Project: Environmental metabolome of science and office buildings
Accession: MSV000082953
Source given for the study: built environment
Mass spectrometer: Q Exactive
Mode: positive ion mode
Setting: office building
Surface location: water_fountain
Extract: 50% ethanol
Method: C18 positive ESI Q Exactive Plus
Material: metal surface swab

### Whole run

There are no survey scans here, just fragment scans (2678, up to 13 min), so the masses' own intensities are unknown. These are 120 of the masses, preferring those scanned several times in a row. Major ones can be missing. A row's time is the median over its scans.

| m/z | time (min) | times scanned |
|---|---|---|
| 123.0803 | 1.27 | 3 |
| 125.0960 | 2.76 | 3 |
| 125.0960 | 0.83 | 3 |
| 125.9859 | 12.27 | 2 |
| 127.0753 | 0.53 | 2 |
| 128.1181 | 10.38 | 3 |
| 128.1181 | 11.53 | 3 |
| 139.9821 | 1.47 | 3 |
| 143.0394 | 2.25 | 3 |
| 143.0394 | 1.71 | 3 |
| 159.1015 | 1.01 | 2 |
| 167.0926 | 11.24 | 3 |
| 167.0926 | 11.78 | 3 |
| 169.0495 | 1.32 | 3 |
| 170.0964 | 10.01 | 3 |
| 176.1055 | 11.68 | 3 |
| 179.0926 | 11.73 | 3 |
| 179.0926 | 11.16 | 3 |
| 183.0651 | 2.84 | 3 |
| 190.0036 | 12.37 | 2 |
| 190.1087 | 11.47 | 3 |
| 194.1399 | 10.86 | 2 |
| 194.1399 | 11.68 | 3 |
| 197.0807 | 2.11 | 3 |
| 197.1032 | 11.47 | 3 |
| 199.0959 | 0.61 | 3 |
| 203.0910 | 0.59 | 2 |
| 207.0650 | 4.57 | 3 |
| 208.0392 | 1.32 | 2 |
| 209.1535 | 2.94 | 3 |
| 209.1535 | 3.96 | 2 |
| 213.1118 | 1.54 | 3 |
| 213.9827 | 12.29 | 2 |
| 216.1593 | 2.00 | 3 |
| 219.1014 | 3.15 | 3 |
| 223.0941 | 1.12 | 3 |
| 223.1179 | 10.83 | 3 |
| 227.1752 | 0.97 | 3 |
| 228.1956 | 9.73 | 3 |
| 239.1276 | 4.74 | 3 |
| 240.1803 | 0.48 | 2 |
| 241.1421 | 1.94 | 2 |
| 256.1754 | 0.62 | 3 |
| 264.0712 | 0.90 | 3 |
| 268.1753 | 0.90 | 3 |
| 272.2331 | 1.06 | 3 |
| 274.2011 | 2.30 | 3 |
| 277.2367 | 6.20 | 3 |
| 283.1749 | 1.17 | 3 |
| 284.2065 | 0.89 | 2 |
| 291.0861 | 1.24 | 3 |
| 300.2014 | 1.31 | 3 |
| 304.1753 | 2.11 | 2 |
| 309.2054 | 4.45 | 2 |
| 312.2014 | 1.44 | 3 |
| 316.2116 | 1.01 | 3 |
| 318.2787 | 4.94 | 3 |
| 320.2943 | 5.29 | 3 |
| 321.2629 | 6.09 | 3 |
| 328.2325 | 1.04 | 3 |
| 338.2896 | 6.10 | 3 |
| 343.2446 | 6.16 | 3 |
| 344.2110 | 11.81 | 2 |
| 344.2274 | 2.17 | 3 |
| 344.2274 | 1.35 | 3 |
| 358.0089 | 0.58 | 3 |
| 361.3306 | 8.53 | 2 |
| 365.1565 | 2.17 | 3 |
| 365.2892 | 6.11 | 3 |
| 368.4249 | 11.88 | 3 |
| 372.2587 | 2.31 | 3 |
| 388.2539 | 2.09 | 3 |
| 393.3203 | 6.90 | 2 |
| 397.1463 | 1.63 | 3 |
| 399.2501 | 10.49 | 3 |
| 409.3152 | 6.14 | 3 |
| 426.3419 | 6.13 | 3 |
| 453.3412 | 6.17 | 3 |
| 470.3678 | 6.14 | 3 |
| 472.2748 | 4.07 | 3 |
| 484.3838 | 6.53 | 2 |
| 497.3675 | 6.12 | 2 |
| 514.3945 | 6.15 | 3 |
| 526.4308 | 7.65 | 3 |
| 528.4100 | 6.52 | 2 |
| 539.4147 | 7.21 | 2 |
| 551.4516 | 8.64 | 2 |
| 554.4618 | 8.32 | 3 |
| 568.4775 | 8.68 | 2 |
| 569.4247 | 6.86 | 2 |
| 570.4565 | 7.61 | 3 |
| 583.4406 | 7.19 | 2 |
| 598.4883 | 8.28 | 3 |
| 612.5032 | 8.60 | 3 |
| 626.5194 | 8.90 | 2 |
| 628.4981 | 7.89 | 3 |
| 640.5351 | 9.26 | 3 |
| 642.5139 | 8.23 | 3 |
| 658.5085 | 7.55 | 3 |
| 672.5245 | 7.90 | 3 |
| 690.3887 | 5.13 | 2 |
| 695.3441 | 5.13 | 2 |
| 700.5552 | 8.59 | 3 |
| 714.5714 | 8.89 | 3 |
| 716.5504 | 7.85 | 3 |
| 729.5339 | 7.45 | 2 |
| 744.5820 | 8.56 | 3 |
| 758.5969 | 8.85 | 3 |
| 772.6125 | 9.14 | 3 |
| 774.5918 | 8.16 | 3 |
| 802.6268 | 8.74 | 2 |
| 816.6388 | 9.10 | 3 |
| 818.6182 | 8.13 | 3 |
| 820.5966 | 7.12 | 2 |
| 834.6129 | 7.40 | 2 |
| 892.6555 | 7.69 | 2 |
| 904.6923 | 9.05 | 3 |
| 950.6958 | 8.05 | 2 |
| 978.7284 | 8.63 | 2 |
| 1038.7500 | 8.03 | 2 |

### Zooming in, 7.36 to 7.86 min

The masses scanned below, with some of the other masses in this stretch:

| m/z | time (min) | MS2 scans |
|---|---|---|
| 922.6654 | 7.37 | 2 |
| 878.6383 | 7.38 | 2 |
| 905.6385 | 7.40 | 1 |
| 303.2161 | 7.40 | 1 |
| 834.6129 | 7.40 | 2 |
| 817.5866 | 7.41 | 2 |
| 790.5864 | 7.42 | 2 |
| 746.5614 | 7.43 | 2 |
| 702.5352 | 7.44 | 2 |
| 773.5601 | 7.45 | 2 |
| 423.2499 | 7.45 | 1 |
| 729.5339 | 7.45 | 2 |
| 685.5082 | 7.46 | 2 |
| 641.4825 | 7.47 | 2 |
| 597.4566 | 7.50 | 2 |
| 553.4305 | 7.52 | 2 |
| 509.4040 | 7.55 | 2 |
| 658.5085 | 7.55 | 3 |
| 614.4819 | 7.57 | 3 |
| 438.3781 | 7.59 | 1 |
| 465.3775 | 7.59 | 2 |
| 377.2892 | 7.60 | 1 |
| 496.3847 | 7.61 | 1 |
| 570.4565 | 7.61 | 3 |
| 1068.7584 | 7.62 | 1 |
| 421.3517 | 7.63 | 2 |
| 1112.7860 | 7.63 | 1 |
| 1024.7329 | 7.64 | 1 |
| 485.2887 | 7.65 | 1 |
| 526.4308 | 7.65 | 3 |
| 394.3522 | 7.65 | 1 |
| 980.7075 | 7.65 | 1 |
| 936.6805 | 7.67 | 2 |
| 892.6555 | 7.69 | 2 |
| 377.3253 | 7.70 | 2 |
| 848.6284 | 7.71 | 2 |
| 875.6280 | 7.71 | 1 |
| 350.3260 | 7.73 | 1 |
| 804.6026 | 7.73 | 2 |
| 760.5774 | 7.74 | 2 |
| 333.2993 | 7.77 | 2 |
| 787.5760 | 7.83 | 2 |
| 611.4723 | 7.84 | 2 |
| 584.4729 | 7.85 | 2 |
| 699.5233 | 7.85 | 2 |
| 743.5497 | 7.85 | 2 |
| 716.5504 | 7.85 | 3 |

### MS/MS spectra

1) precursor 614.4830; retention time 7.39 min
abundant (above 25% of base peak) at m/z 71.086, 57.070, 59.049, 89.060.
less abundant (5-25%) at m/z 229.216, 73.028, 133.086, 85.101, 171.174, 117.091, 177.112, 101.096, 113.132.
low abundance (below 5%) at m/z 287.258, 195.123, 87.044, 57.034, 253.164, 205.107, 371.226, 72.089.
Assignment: Tentatively CCCCCCCCCCOCC(C)OCC(C)OCC(C)OCCOCCOCCOCCOCCOCCO or a related isomer (C31H64O10, [M+NH4]+). (p = 0.56). Likely class: Organooxygen compounds.
Peak assignments: m/z 57.070 C4H9+; m/z 59.049 C3H7O+; m/z 71.086 C5H11+; m/z 73.028 C3H5O2+; m/z 85.101 C6H13+; m/z 89.060 C4H9O2+; m/z 101.096 C6H13O+; m/z 113.132 C8H17+; m/z 117.091 C6H13O2+; m/z 171.174 C11H23O+; m/z 177.112 C8H17O4+; m/z 229.216 C14H29O2+

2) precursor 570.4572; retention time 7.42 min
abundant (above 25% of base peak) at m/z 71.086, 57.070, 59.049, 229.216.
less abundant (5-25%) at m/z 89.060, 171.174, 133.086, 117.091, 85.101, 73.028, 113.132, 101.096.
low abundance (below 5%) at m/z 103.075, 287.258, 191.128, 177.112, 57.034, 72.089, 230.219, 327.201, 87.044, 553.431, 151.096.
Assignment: Tentatively CCCCCCCCCCCCOCCCOCCOCCOCCOCCOCCOCCOCCO or a related isomer (C29H60O9, [M+NH4]+). (p = 0.51). Likely class: Organooxygen compounds.
Peak assignments: m/z 57.070 C4H9+; m/z 59.049 C3H7O+; m/z 71.086 C5H11+; m/z 73.028 C3H5O2+; m/z 85.101 C6H13+; m/z 89.060 C4H9O2+; m/z 101.096 C6H13O+; m/z 113.132 C8H17+; m/z 117.091 C6H13O2+; m/z 171.174 C11H23O+; m/z 229.216 C14H29O2+

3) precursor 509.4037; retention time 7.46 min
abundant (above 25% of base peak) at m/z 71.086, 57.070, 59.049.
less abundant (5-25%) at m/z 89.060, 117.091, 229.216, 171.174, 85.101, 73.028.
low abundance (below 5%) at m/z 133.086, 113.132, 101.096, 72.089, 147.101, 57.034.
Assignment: Best ion formula, uncertain: C27H57O8+. (p = 0.81). Likely class: Organooxygen compounds.
Peak assignments: m/z 57.070 C4H9+; m/z 59.049 C3H7O+; m/z 71.086 C5H11+; m/z 73.028 C3H5O2+; m/z 85.101 C6H13+; m/z 117.091 C6H13O2+; m/z 171.174 C11H23O+; m/z 229.216 C14H29O2+

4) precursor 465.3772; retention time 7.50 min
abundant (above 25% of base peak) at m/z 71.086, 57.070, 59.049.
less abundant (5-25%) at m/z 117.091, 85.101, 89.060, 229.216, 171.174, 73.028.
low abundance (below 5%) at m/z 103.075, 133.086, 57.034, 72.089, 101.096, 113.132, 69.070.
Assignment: Best ion formula, uncertain: C25H53O7+. (p = 0.88). Likely class: Organooxygen compounds.
Peak assignments: m/z 57.070 C4H9+; m/z 59.049 C3H7O+; m/z 71.086 C5H11+; m/z 73.028 C3H5O2+; m/z 85.101 C6H13+; m/z 103.075 C5H11O2+; m/z 117.091 C6H13O2+; m/z 171.174 C11H23O+; m/z 229.216 C14H29O2+

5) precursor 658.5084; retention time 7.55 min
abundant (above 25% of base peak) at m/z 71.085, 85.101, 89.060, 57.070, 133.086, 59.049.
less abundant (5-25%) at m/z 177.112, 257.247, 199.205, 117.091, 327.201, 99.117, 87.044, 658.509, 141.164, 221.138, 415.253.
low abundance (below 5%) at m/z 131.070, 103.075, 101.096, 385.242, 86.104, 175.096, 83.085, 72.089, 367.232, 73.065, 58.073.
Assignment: Tentatively C13-Alcohol-10-ethoxylate, CCCCCCCCCCCCCOCCOCCOCCOCCOCCOCCOCCOCCOCCOCCO or a related isomer (C33H68O11, [M+NH4]+). (p = 0.52). Likely class: Organooxygen compounds.
Peak assignments: m/z 57.070 C4H9+; m/z 59.049 C3H7O+; m/z 71.085 C5H11+; m/z 85.101 C6H13+; m/z 87.044 C4H7O2+; m/z 89.060 C4H9O2+; m/z 99.117 C7H15+; m/z 117.091 C6H13O2+; m/z 141.164 C10H21+; m/z 177.112 C8H17O4+; m/z 199.205 C13H27O+; m/z 221.138 C10H21O5+; m/z 257.247 C16H33O2+; m/z 327.201 C14H31O8+; m/z 415.253 C18H39O10+; m/z 658.509 precursor
Chance of each structure for C33H68O11 [M+NH4]+: 0.38 C13-Alcohol-10-ethoxylate, CCCCCCCCCCCCCOCCOCCOCCOCCOCCOCCOCCOCCOCCOCCO; 0.04 CC(C)CCCCCCCCCCOCCOCCOCCOCCOCCOCCOCCOCCOCCOCCO; 0.58 none of these

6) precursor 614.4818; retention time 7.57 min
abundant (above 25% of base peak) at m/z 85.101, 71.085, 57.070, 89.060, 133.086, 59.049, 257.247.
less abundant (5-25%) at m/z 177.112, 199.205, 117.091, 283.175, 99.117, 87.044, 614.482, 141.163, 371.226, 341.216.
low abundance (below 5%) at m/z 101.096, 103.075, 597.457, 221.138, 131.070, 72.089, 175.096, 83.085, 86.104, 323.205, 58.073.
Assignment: Tentatively CCCCCCCCCCOCC(C)OCC(C)OCC(C)OCCOCCOCCOCCOCCOCCO or a related isomer (C31H64O10, [M+NH4]+). (p = 0.60). Likely class: Organooxygen compounds.
Peak assignments: m/z 57.070 C4H9+; m/z 59.049 C3H7O+; m/z 71.085 C5H11+; m/z 85.101 C6H13+; m/z 87.044 C4H7O2+; m/z 89.060 C4H9O2+; m/z 99.117 C7H15+; m/z 117.091 C6H13O2+; m/z 141.163 C10H21+; m/z 177.112 C8H17O4+; m/z 199.205 C13H27O+; m/z 257.247 C16H33O2+; m/z 283.175 C12H27O7+; m/z 341.216 C15H33O8+; m/z 371.226 C16H35O9+; m/z 614.482 precursor

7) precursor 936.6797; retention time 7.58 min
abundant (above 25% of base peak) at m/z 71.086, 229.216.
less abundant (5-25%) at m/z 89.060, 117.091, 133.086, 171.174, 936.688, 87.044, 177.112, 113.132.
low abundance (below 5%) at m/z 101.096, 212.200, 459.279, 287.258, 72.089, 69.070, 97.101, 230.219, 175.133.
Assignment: Likely formula C46H94O17 ([M+NH4]+, ion C46H98NO17+). (p = 0.84). Likely class: Organooxygen compounds. A better scan would help confirm this.
Peak assignments: m/z 71.086 C5H11+; m/z 87.044 C4H7O2+; m/z 89.060 C4H9O2+; m/z 101.096 C6H13O+; m/z 113.132 C8H17+; m/z 117.091 C6H13O2+; m/z 171.174 C11H23O+; m/z 177.112 C8H17O4+; m/z 212.200 C13H26NO+; m/z 229.216 C14H29O2+; m/z 459.279 C20H43O11+; m/z 936.688 precursor
Chance of each structure for C46H94O17 [M+NH4]+: 0.13 CCCCCCCCCCOCC(C)OCC(C)OCC(C)OCC(C)OCCOCCOCCOCCOCCOCCOCCOCCOCCOCCOCCOCCO (in silico); 0.87 none of these

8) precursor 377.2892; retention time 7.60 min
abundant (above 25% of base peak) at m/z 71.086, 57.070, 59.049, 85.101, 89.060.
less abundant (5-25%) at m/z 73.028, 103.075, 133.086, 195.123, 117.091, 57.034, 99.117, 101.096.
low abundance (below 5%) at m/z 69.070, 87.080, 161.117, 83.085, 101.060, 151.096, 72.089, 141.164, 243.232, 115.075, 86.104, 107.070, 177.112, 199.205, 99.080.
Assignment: Likely formula C20H40O6 ([M+H]+, ion C20H41O6+). (p = 0.92).
Peak assignments: m/z 57.034 C3H5O+; m/z 57.070 C4H9+; m/z 59.049 C3H7O+; m/z 69.070 C5H9+; m/z 71.086 C5H11+; m/z 73.028 C3H5O2+; m/z 85.101 C6H13+; m/z 87.080 C5H11O+; m/z 89.060 C4H9O2+; m/z 99.117 C7H15+; m/z 101.096 C6H13O+; m/z 103.075 C5H11O2+; m/z 117.091 C6H13O2+; m/z 195.123 C8H19O5+

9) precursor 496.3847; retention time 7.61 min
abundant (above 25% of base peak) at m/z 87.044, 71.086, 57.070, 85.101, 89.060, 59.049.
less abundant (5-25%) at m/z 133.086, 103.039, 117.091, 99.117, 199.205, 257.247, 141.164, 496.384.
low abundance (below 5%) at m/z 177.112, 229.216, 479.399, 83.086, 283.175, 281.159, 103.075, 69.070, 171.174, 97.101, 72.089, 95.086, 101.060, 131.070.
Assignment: Best ion formula, uncertain: C25H54NO8+. (p = 0.66).
Peak assignments: m/z 57.070 C4H9+; m/z 59.049 C3H7O+; m/z 71.086 C5H11+; m/z 83.086 C6H11+; m/z 85.101 C6H13+; m/z 87.044 C4H7O2+; m/z 89.060 C4H9O2+; m/z 99.117 C7H15+; m/z 103.039 C4H7O3+; m/z 103.075 C5H11O2+; m/z 117.091 C6H13O2+; m/z 141.164 C10H21+; m/z 177.112 C8H17O4+; m/z 199.205 C13H27O+; m/z 229.216 C14H29O2+; m/z 257.247 C16H33O2+; m/z 281.159 C12H25O7+; m/z 283.175 C12H27O7+; m/z 496.384 precursor

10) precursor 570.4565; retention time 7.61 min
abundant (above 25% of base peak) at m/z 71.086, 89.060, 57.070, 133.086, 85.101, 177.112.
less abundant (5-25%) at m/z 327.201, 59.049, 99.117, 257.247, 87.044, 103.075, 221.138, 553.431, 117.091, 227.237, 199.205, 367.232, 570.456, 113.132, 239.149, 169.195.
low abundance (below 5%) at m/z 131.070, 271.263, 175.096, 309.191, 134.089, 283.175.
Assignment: Tentatively CCCCCCCCCCCCCOCCOCCOCCOCCOCCOCCOCCOCCO or a related isomer (C29H60O9, [M+NH4]+). (p = 0.52). Likely class: Organooxygen compounds.
Peak assignments: m/z 57.070 C4H9+; m/z 59.049 C3H7O+; m/z 71.086 C5H11+; m/z 85.101 C6H13+; m/z 87.044 C4H7O2+; m/z 89.060 C4H9O2+; m/z 99.117 C7H15+; m/z 103.075 C5H11O2+; m/z 113.132 C8H17+; m/z 117.091 C6H13O2+; m/z 131.070 C6H11O3+; m/z 169.195 C12H25+; m/z 177.112 C8H17O4+; m/z 199.205 C13H27O+; m/z 221.138 C10H21O5+; m/z 227.237 C15H31O+; m/z 239.149 C10H23O6+; m/z 257.247 C16H33O2+; m/z 271.263 C17H35O2+; m/z 327.201 C14H31O8+; m/z 553.431 C29H61O9+ (NH3 lost); m/z 570.456 precursor
Chance of each structure for C29H60O9 [M+NH4]+: 0.41 CCCCCCCCCCCCCOCCOCCOCCOCCOCCOCCOCCOCCO; 0.10 CC(C)CCCCCCCCCCOCCOCCOCCOCCOCCOCCOCCOCCO; 0.49 none of these

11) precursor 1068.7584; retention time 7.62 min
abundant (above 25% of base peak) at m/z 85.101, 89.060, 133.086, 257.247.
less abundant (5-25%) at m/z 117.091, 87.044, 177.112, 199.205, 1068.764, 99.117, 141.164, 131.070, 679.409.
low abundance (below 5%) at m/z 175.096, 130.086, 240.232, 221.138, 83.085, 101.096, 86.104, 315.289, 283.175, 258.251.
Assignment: Tentatively CCCCCCCCCCCCCCOCCOCCOCCOCCOCCOCCOCCOCCOCCOCCOCCOCCOCCOCCOCCOCCOCCOCCOCCO or a related isomer (C52H106O20, [M+NH4]+). (p = 0.51).
Peak assignments: m/z 85.101 C6H13+; m/z 87.044 C4H7O2+; m/z 89.060 C4H9O2+; m/z 99.117 C7H15+; m/z 117.091 C6H13O2+; m/z 131.070 C6H11O3+; m/z 141.164 C10H21+; m/z 175.096 C8H15O4+; m/z 177.112 C8H17O4+; m/z 199.205 C13H27O+; m/z 240.232 C15H30NO+; m/z 257.247 C16H33O2+; m/z 679.409 C30H63O16+; m/z 1068.764 precursor
Chance of each structure for C52H106O20 [M+NH4]+: 0.34 CCCCCCCCCCCCCCOCCOCCOCCOCCOCCOCCOCCOCCOCCOCCOCCOCCOCCOCCOCCOCCOCCOCCOCCO; 0.66 none of these

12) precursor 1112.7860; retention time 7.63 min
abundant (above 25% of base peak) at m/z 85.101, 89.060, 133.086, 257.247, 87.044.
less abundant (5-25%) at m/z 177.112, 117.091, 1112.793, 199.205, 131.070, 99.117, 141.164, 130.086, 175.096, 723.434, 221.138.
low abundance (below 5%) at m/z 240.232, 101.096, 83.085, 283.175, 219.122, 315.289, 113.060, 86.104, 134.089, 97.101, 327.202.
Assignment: Tentatively CCCCCCCCCCCCCCOCCOCCOCCOCCOCCOCCOCCOCCOCCOCCOCCOCCOCCOCCOCCOCCOCCOCCOCCOCCO or a related isomer (C54H110O21, [M+NH4]+). (p = 0.65). Likely class: Organooxygen compounds.
Peak assignments: m/z 85.101 C6H13+; m/z 87.044 C4H7O2+; m/z 89.060 C4H9O2+; m/z 99.117 C7H15+; m/z 117.091 C6H13O2+; m/z 131.070 C6H11O3+; m/z 141.164 C10H21+; m/z 175.096 C8H15O4+; m/z 177.112 C8H17O4+; m/z 199.205 C13H27O+; m/z 221.138 C10H21O5+; m/z 240.232 C15H30NO+; m/z 257.247 C16H33O2+; m/z 1112.793 precursor

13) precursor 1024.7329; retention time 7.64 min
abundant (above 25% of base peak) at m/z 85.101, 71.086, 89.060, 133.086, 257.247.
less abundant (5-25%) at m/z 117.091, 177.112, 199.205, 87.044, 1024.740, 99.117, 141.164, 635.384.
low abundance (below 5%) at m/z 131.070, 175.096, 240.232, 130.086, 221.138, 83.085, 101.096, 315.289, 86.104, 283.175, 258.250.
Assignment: Likely formula C50H102O19 ([M+NH4]+, ion C50H106NO19+). A better scan would help confirm this. (p = 0.74).
Peak assignments: m/z 71.086 C5H11+; m/z 85.101 C6H13+; m/z 87.044 C4H7O2+; m/z 89.060 C4H9O2+; m/z 99.117 C7H15+; m/z 117.091 C6H13O2+; m/z 131.070 C6H11O3+; m/z 141.164 C10H21+; m/z 175.096 C8H15O4+; m/z 177.112 C8H17O4+; m/z 199.205 C13H27O+; m/z 221.138 C10H21O5+; m/z 240.232 C15H30NO+; m/z 257.247 C16H33O2+; m/z 635.384 C28H59O15+; m/z 1024.740 precursor
Chance of each structure for C50H102O19 [M+NH4]+: 0.24 CCCCCCCCCCCCCCOCCOCCOCCOCCOCCOCCOCCOCCOCCOCCOCCOCCOCCOCCOCCOCCOCCOCCO; 0.76 none of these

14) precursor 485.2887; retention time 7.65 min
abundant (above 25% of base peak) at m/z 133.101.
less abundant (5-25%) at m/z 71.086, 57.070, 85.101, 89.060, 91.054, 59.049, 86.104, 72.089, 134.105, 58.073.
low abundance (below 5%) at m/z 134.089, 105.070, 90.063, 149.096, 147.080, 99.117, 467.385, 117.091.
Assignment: Likely CCCc1ccc(C2OC(C(O)CO)C3OC(c4ccc(CCC)cc4)OC(CCC)C3O2)cc1 (C29H40O6, [M+H]+). (p = 0.83).
Peak assignments: m/z 57.070 C4H9+; m/z 59.049 C3H7O+; m/z 71.086 C5H11+; m/z 85.101 C6H13+; m/z 91.054 C7H7+ benzyl/tropylium
Chance of each structure for C29H40O6 [M+H]+: 0.83 CCCc1ccc(C2OC(C(O)CO)C3OC(c4ccc(CCC)cc4)OC(CCC)C3O2)cc1; 0.17 none of these

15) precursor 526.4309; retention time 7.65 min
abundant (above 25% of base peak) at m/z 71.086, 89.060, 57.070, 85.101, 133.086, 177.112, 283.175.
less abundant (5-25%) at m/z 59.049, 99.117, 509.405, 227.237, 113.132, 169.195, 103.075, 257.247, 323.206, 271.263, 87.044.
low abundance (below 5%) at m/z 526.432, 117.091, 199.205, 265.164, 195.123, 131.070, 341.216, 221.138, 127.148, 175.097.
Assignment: Tentatively CCCCCCCCCCCCCOCCOCCOCCOCCOCCOCCOCCO or a related isomer (C27H56O8, [M+NH4]+). (p = 0.66). Likely class: Organooxygen compounds.
Peak assignments: m/z 57.070 C4H9+; m/z 59.049 C3H7O+; m/z 71.086 C5H11+; m/z 85.101 C6H13+; m/z 87.044 C4H7O2+; m/z 99.117 C7H15+; m/z 103.075 C5H11O2+; m/z 113.132 C8H17+; m/z 117.091 C6H13O2+; m/z 169.195 C12H25+; m/z 199.205 C13H27O+; m/z 227.237 C15H31O+; m/z 257.247 C16H33O2+; m/z 271.263 C17H35O2+; m/z 283.175 C12H27O7+; m/z 509.405 C27H57O8+ (NH3 lost); m/z 526.432 precursor

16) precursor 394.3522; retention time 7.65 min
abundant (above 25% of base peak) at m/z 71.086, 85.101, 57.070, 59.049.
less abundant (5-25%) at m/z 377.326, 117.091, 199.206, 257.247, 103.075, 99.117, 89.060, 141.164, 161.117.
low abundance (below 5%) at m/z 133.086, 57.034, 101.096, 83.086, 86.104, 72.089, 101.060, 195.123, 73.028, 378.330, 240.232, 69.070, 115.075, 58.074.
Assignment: Best ion formula, uncertain: C21H48NO5+. (p = 0.87).
Peak assignments: m/z 57.034 C3H5O+; m/z 57.070 C4H9+; m/z 59.049 C3H7O+; m/z 71.086 C5H11+; m/z 85.101 C6H13+; m/z 99.117 C7H15+; m/z 103.075 C5H11O2+; m/z 117.091 C6H13O2+; m/z 141.164 C10H21+; m/z 161.117 C8H17O3+; m/z 199.206 C13H27O+; m/z 377.326 C21H45O5+ (NH3 lost)
Chance of each structure for C21H44O5 [M+NH4]+: 0.29 2-[2-[2-(2-tridecoxyethoxy)ethoxy]ethoxy]ethanol, CCCCCCCCCCCCCOCCOCCOCCOCCO; 0.71 none of these

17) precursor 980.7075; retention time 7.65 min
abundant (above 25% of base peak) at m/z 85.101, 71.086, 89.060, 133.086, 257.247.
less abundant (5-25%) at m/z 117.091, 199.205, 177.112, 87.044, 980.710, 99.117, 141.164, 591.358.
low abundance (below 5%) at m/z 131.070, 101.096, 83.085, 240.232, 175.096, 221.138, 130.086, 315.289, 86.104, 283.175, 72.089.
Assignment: Likely formula C48H98O18 ([M+NH4]+, ion C48H102NO18+). (p = 0.77).
Peak assignments: m/z 71.086 C5H11+; m/z 85.101 C6H13+; m/z 87.044 C4H7O2+; m/z 89.060 C4H9O2+; m/z 99.117 C7H15+; m/z 101.096 C6H13O+; m/z 117.091 C6H13O2+; m/z 131.070 C6H11O3+; m/z 141.164 C10H21+; m/z 177.112 C8H17O4+; m/z 199.205 C13H27O+; m/z 257.247 C16H33O2+; m/z 591.358 C26H55O14+; m/z 980.710 precursor
Chance of each structure for C48H98O18 [M+NH4]+: 0.12 CCCCCCCCCCOCC(C)OCC(C)OCC(C)OCC(C)OCCOCCOCCOCCOCCOCCOCCOCCOCCOCCOCCOCCOCCO (in silico); 0.88 none of these

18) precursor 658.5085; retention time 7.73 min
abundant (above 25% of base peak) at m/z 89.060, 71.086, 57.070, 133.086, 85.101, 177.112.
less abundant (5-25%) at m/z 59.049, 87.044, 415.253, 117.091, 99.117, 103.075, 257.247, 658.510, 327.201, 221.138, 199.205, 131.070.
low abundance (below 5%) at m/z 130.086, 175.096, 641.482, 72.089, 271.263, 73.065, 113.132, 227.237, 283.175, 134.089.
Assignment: Tentatively C13-Alcohol-10-ethoxylate, CCCCCCCCCCCCCOCCOCCOCCOCCOCCOCCOCCOCCOCCOCCO or a related isomer (C33H68O11, [M+NH4]+). (p = 0.52). Likely class: Organooxygen compounds.
Peak assignments: m/z 57.070 C4H9+; m/z 59.049 C3H7O+; m/z 71.086 C5H11+; m/z 85.101 C6H13+; m/z 87.044 C4H7O2+; m/z 89.060 C4H9O2+; m/z 99.117 C7H15+; m/z 103.075 C5H11O2+; m/z 117.091 C6H13O2+; m/z 131.070 C6H11O3+; m/z 175.096 C8H15O4+; m/z 177.112 C8H17O4+; m/z 199.205 C13H27O+; m/z 221.138 C10H21O5+; m/z 257.247 C16H33O2+; m/z 327.201 C14H31O8+; m/z 415.253 C18H39O10+; m/z 658.510 precursor
Chance of each structure for C33H68O11 [M+NH4]+: 0.38 C13-Alcohol-10-ethoxylate, CCCCCCCCCCCCCOCCOCCOCCOCCOCCOCCOCCOCCOCCOCCO; 0.04 CC(C)CCCCCCCCCCOCCOCCOCCOCCOCCOCCOCCOCCOCCOCCO; 0.58 none of these

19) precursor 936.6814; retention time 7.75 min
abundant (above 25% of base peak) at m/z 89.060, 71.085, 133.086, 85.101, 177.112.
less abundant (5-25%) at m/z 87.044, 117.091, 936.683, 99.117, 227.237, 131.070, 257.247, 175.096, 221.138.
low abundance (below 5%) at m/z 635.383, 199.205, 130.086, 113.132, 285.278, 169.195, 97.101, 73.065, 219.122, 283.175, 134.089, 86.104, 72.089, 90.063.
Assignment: Tentatively CCCCCCCCCCCCCCOCCOCCOCCOCCOCCOCCOCCOCCOCCOCCOCCOCCOCCOCCOCCOCCO or a related isomer (C46H94O17, [M+NH4]+). (p = 0.51). Likely class: Organooxygen compounds.
Peak assignments: m/z 71.085 C5H11+; m/z 85.101 C6H13+; m/z 87.044 C4H7O2+; m/z 89.060 C4H9O2+; m/z 99.117 C7H15+; m/z 113.132 C8H17+; m/z 117.091 C6H13O2+; m/z 131.070 C6H11O3+; m/z 169.195 C12H25+; m/z 175.096 C8H15O4+; m/z 177.112 C8H17O4+; m/z 199.205 C13H27O+; m/z 221.138 C10H21O5+; m/z 227.237 C15H31O+; m/z 257.247 C16H33O2+; m/z 285.278 C18H37O2+; m/z 635.383 C28H59O15+; m/z 936.683 precursor
Chance of each structure for C46H94O17 [M+NH4]+: 0.41 CCCCCCCCCCCCCCOCCOCCOCCOCCOCCOCCOCCOCCOCCOCCOCCOCCOCCOCCOCCOCCO; 0.59 none of these

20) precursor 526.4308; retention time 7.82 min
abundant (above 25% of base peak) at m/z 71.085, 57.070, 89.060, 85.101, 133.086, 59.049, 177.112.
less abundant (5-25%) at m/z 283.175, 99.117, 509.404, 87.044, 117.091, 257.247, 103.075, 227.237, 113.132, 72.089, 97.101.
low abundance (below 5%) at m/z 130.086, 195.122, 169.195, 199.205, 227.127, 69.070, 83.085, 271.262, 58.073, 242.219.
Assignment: Tentatively CCCCCCCCCCCCCOCCOCCOCCOCCOCCOCCOCCO or a related isomer (C27H56O8, [M+NH4]+). (p = 0.65). Likely class: Organooxygen compounds.
Peak assignments: m/z 57.070 C4H9+; m/z 59.049 C3H7O+; m/z 71.085 C5H11+; m/z 85.101 C6H13+; m/z 87.044 C4H7O2+; m/z 97.101 C7H13+; m/z 99.117 C7H15+; m/z 103.075 C5H11O2+; m/z 113.132 C8H17+; m/z 117.091 C6H13O2+; m/z 169.195 C12H25+; m/z 195.122 C8H19O5+; m/z 199.205 C13H27O+; m/z 227.127 C12H19O4+; m/z 227.237 C15H31O+; m/z 257.247 C16H33O2+; m/z 283.175 C12H27O7+; m/z 509.404 C27H57O8+ (NH3 lost)

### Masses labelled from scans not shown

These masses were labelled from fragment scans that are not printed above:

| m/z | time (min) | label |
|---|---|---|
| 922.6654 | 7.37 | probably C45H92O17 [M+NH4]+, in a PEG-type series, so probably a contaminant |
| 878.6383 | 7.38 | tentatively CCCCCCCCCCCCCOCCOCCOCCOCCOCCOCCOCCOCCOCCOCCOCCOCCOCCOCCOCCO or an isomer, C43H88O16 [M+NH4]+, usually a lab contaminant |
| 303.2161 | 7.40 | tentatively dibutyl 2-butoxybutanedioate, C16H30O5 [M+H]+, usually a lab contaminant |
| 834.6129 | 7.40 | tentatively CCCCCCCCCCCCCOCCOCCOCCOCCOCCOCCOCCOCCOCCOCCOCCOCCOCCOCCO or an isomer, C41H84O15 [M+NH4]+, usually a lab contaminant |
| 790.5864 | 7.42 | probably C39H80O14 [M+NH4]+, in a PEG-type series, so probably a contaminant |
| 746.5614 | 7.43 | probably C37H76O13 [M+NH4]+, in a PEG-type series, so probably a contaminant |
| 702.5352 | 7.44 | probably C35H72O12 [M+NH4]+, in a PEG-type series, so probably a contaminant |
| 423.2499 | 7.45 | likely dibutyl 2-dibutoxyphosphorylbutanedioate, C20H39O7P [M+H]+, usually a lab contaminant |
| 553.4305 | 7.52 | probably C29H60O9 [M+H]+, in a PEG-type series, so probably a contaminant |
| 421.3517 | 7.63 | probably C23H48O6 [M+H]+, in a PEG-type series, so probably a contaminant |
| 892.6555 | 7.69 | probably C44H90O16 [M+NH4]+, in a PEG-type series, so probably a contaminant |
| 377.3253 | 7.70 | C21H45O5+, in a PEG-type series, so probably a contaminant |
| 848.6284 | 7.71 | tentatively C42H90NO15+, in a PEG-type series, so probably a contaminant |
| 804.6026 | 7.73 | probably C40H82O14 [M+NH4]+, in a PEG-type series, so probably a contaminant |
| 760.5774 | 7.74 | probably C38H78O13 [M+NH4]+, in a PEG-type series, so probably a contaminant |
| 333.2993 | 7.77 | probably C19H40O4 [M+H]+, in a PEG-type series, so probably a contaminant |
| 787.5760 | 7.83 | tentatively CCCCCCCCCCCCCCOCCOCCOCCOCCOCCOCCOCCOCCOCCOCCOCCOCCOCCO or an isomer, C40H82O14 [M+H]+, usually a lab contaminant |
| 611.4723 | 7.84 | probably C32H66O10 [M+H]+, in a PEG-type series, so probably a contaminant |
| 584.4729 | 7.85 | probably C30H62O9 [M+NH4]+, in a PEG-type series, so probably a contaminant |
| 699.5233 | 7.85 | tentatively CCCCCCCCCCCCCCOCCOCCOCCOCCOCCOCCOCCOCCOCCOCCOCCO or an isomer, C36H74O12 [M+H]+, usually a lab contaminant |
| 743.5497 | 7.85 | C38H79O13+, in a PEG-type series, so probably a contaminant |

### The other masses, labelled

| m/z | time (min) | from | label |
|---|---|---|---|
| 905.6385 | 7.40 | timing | probably [M+H]+ of the molecule that gives 922.6654 (C45H92O17), in a PEG-type series, so probably a contaminant |
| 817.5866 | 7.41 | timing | probably [M+H]+ of the molecule that gives 834.6129 (C41H84O15), usually a lab contaminant |
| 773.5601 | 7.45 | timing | probably [M+H]+ of the molecule that gives 790.5864 (C39H80O14), in a PEG-type series, so probably a contaminant |
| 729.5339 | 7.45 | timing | probably [M+H]+ of the molecule that gives 746.5614 (C37H76O13), in a PEG-type series, so probably a contaminant |
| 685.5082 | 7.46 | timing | probably [M+H]+ of the molecule that gives 702.5352 (C35H72O12), in a PEG-type series, so probably a contaminant |
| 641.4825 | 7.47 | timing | probably [M+H]+ of the molecule that gives 658.5085 (tentatively C13-Alcohol-10-ethoxylate or an isomer), usually a lab contaminant |
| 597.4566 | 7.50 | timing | probably [M+H]+ of the molecule that gives 614.4819 (C31H64O10), usually a lab contaminant |
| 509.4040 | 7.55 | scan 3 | tentatively C27H57O8+, in a PEG-type series, so probably a contaminant |
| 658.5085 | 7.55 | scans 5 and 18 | tentatively C13-Alcohol-10-ethoxylate or an isomer, C33H68O11 [M+NH4]+, usually a lab contaminant |
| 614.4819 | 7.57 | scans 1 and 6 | tentatively CCCCCCCCCCOCC(C)OCC(C)OCC(C)OCCOCCOCCOCCOCCOCCO or an isomer, C31H64O10 [M+NH4]+, usually a lab contaminant |
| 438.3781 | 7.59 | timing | probably [M+NH4]+ of the molecule that gives 421.3517 (C23H48O6), in a PEG-type series, so probably a contaminant |
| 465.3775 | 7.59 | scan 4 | tentatively C25H53O7+, in a PEG-type series, so probably a contaminant |
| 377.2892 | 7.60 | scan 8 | probably C20H40O6 [M+H]+ |
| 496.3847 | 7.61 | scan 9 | tentatively C25H54NO8+ |
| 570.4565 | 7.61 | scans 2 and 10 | tentatively CCCCCCCCCCCCOCCCOCCOCCOCCOCCOCCOCCOCCO or an isomer, C29H60O9 [M+NH4]+, usually a lab contaminant |
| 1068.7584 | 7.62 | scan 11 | tentatively CCCCCCCCCCCCCCOCCOCCOCCOCCOCCOCCOCCOCCOCCOCCOCCOCCOCCOCCOCCOCCOCCOCCOCCO or an isomer, C52H106O20 [M+NH4]+, usually a lab contaminant |
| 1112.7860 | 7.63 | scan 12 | tentatively CCCCCCCCCCCCCCOCCOCCOCCOCCOCCOCCOCCOCCOCCOCCOCCOCCOCCOCCOCCOCCOCCOCCOCCOCCO or an isomer, C54H110O21 [M+NH4]+, usually a lab contaminant |
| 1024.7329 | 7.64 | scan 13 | probably C50H102O19 [M+NH4]+, in a PEG-type series, so probably a contaminant |
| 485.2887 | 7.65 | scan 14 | likely CCCc1ccc(C2OC(C(O)CO)C3OC(c4ccc(CCC)cc4)OC(CCC)C3O2)cc1, C29H40O6 [M+H]+ |
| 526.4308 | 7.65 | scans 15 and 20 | tentatively CCCCCCCCCCCCCOCCOCCOCCOCCOCCOCCOCCO or an isomer, C27H56O8 [M+NH4]+, usually a lab contaminant |
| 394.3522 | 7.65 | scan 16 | tentatively C21H48NO5+, in a PEG-type series, so probably a contaminant |
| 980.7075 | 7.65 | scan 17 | probably C48H98O18 [M+NH4]+, in a PEG-type series, so probably a contaminant |
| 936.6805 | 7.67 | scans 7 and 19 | tentatively CCCCCCCCCCCCCCOCCOCCOCCOCCOCCOCCOCCOCCOCCOCCOCCOCCOCCOCCOCCOCCO or an isomer, C46H94O17 [M+NH4]+, usually a lab contaminant |
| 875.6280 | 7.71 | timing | probably [M+H]+ of the molecule that gives 892.6555 (C44H90O16), in a PEG-type series, so probably a contaminant |
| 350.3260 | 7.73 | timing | probably [M+NH4]+ of the molecule that gives 333.2993 (C19H40O4), in a PEG-type series, so probably a contaminant |
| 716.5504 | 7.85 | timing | probably [M+NH4]+ of the molecule that gives 699.5233 (C36H74O12), usually a lab contaminant |

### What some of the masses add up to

- At 7.37 min, 2 masses probably come from one molecule, C45H92O17, in a PEG-type series, so probably a contaminant: 922.6654 [M+NH4]+ and 905.6385 [M+H]+.
- At 7.40 min, 2 masses probably come from one molecule, tentatively CCCCCCCCCCCCCOCCOCCOCCOCCOCCOCCOCCOCCOCCOCCOCCOCCOCCOCCO or an isomer (C41H84O15), usually a lab contaminant: 834.6129 [M+NH4]+ and 817.5866 [M+H]+.
- At 7.42 min, 2 masses probably come from one molecule, C39H80O14, in a PEG-type series, so probably a contaminant: 790.5864 [M+NH4]+ and 773.5601 [M+H]+.
- At 7.43 min, 2 masses probably come from one molecule, C37H76O13, in a PEG-type series, so probably a contaminant: 746.5614 [M+NH4]+ and 729.5339 [M+H]+.
- At 7.44 min, 2 masses probably come from one molecule, C35H72O12, in a PEG-type series, so probably a contaminant: 702.5352 [M+NH4]+ and 685.5082 [M+H]+.
- At 7.55 min, 2 masses probably come from one molecule, tentatively C13-Alcohol-10-ethoxylate or an isomer (C33H68O11), usually a lab contaminant: 658.5085 [M+NH4]+ and 641.4825 [M+H]+.
- At 7.57 min, 2 masses probably come from one molecule, tentatively CCCCCCCCCCOCC(C)OCC(C)OCC(C)OCCOCCOCCOCCOCCOCCO or an isomer (C31H64O10), usually a lab contaminant: 614.4819 [M+NH4]+ and 597.4566 [M+H]+.
- At 7.63 min, 2 masses probably come from one molecule, C23H48O6, in a PEG-type series, so probably a contaminant: 421.3517 [M+H]+ and 438.3781 [M+NH4]+.
- At 7.69 min, 2 masses probably come from one molecule, C44H90O16, in a PEG-type series, so probably a contaminant: 892.6555 [M+NH4]+ and 875.6280 [M+H]+.
- At 7.77 min, 2 masses probably come from one molecule, C19H40O4, in a PEG-type series, so probably a contaminant: 333.2993 [M+H]+ and 350.3260 [M+NH4]+.
- At 7.85 min, 2 masses probably come from one molecule, tentatively CCCCCCCCCCCCCCOCCOCCOCCOCCOCCOCCOCCOCCOCCOCCOCCO or an isomer (C36H74O12), usually a lab contaminant: 699.5233 [M+H]+ and 716.5504 [M+NH4]+.